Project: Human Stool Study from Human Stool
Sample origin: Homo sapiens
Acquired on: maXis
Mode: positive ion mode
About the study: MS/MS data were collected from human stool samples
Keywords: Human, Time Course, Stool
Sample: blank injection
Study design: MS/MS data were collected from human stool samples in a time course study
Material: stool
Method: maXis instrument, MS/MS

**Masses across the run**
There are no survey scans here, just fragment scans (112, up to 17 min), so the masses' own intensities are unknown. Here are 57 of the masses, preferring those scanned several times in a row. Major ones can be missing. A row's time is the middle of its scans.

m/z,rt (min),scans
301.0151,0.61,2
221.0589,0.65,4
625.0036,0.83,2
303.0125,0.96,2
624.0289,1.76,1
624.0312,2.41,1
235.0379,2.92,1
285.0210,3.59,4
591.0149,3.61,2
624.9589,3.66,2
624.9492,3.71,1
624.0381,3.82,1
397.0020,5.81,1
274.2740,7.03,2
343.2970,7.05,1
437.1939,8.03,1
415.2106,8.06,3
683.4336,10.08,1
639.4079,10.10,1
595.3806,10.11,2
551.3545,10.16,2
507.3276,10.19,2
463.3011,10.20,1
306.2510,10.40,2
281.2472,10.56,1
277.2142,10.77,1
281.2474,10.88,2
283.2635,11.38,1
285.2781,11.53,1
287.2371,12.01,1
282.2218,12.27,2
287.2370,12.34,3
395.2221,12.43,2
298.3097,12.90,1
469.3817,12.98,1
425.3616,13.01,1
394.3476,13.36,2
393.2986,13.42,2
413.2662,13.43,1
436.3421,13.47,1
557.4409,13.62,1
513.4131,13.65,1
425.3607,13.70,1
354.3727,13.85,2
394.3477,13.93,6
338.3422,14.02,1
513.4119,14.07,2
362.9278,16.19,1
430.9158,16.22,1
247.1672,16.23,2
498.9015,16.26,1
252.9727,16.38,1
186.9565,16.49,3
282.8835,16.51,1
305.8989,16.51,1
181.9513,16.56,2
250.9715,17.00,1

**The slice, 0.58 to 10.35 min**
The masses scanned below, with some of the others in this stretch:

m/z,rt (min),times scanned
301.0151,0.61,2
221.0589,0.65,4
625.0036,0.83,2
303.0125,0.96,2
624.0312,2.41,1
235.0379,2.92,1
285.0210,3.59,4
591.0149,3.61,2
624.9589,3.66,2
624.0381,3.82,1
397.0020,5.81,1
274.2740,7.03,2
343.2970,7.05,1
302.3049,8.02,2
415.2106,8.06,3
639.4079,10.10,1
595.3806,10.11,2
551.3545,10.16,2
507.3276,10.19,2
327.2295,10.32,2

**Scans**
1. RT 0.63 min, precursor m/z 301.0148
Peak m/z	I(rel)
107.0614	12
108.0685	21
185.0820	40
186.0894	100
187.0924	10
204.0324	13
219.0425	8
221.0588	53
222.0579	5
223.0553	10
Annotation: Losses from the precursor: SO3 to 221.0588. Formula candidates: C10H10ClN4O3S+ 0.13.

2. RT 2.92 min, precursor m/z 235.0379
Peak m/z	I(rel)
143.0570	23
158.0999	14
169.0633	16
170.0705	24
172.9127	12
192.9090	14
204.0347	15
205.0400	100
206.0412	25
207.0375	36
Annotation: Best ion formula, uncertain: C10H8ClN4O+. Much of the strong signal is not assigned to this ion.

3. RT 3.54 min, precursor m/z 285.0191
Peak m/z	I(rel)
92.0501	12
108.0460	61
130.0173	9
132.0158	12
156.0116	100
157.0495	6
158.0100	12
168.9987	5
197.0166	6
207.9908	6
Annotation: [M+H]+ of C10H9ClN4O2S; best candidate, uncertain: Sulfachloropyridazine, Nc1ccc(S(=O)(=O)Nc2ccc(Cl)nn2)cc1. (p = 0.62). Class: Benzene and substituted derivatives.
Peaks:
92.0501 C6H6N+
130.0173 C4H5ClN3+
156.0116 C6H6NO2S+
157.0495 C8H5N4+
158.0100 C5H5ClN3O+
Ranked candidates for C10H9ClN4O2S [M+H]+:
Sulfachloropyridazine, Nc1ccc(S(=O)(=O)Nc2ccc(Cl)nn2)cc1 (62%)
Sulfaclozine, Nc1ccc(S(=O)(=O)Nc2cncc(Cl)n2)cc1 (32%)
something else (6%)

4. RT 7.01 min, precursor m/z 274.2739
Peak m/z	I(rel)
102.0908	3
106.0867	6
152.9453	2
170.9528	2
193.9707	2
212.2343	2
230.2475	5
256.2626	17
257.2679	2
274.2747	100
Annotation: Likely formula C16H35NO2 ([M+H]+, ion C16H36NO2+). (p = 0.90).
Peaks:
102.0908 C5H12NO+
106.0867 C4H12NO2+
230.2475 C14H32NO+ (loss of C2H4O)
256.2626 C16H34NO+ (loss of H2O)
274.2747 C16H36NO2+ precursor
Ranked candidates:
Palmitic acid, CCCCCCCCCCCCCCCC(=O)O as [M+NH4]+ (11%)
Lauryldiethanolamine, CCCCCCCCCCCCN(CCO)CCO as [M+H]+ (6%)
something else (83%)

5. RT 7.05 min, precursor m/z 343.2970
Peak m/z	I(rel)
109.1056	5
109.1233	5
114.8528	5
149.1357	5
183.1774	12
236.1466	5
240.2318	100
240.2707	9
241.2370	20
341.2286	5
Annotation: Best ion formula, uncertain: C19H39N2O3+. (p = 0.89). Class: Carboxylic acids and derivatives.
Peaks:
240.2318 C15H30NO+
240.2707 C16H34N+

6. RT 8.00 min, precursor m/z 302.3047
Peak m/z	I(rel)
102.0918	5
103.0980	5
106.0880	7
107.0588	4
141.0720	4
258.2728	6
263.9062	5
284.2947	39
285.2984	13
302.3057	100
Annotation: Best ion formula, uncertain: C18H40NO2+. (p = 0.86).
Peaks:
102.0918 C5H12NO+
106.0880 C4H12NO2+
284.2947 C18H38NO+ (loss of H2O)
302.3057 C18H40NO2+ precursor

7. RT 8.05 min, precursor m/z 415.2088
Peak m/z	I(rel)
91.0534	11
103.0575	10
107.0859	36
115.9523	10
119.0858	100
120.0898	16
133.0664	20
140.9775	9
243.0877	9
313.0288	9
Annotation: Likely formula C22H32O6 ([M+Na]+, ion C22H32NaO6+). (p = 0.79).
Peaks:
107.0859 C8H11+
119.0858 C9H11+
133.0664 C9H9O+
243.0877 C11H15O6+

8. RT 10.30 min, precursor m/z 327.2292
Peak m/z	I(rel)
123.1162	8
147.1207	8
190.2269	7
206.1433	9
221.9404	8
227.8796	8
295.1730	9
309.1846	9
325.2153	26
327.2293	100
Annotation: Best ion formula, uncertain: C20H32NaO2+. A better scan would help confirm this.

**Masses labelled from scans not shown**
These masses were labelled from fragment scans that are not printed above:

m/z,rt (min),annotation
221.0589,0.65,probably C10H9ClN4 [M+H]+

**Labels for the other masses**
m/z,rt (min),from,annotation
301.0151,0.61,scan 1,unlabelled
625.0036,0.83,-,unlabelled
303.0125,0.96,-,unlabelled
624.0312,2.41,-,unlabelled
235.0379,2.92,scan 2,tentatively C10H8ClN4O+ (the spectrum may be mixed)
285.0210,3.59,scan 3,"tentatively Sulfachloropyridazine, C10H9ClN4O2S [M+H]+, often an added standard"
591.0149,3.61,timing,"probably [2M+Na]+ of the molecule that gives 285.0210 (tentatively Sulfachloropyridazine), often an added standard"
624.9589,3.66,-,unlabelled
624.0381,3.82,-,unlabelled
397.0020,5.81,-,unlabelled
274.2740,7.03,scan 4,probably C16H35NO2 [M+H]+
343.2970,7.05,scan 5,tentatively C19H39N2O3+
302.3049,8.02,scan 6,tentatively C18H40NO2+
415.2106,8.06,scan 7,probably C22H32O6 [M+Na]+
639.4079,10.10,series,"probably a PEG-type polymer or detergent, in a series 44.026 Da apart in neutral mass"
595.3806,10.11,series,"probably a PEG-type polymer or detergent, in a series 44.026 Da apart in neutral mass"
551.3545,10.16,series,"probably a PEG-type polymer or detergent, in a series 44.026 Da apart in neutral mass"
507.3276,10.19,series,"probably a PEG-type polymer or detergent, in a series 44.026 Da apart in neutral mass"
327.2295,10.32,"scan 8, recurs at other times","tentatively C20H32NaO2+ (perhaps background, or a peak's tail)"

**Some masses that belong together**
- At 3.59 min, 2 masses probably come from one molecule, tentatively Sulfachloropyridazine (C10H9ClN4O2S), often an added standard: 285.0210 [M+H]+ and 591.0149 [2M+Na]+.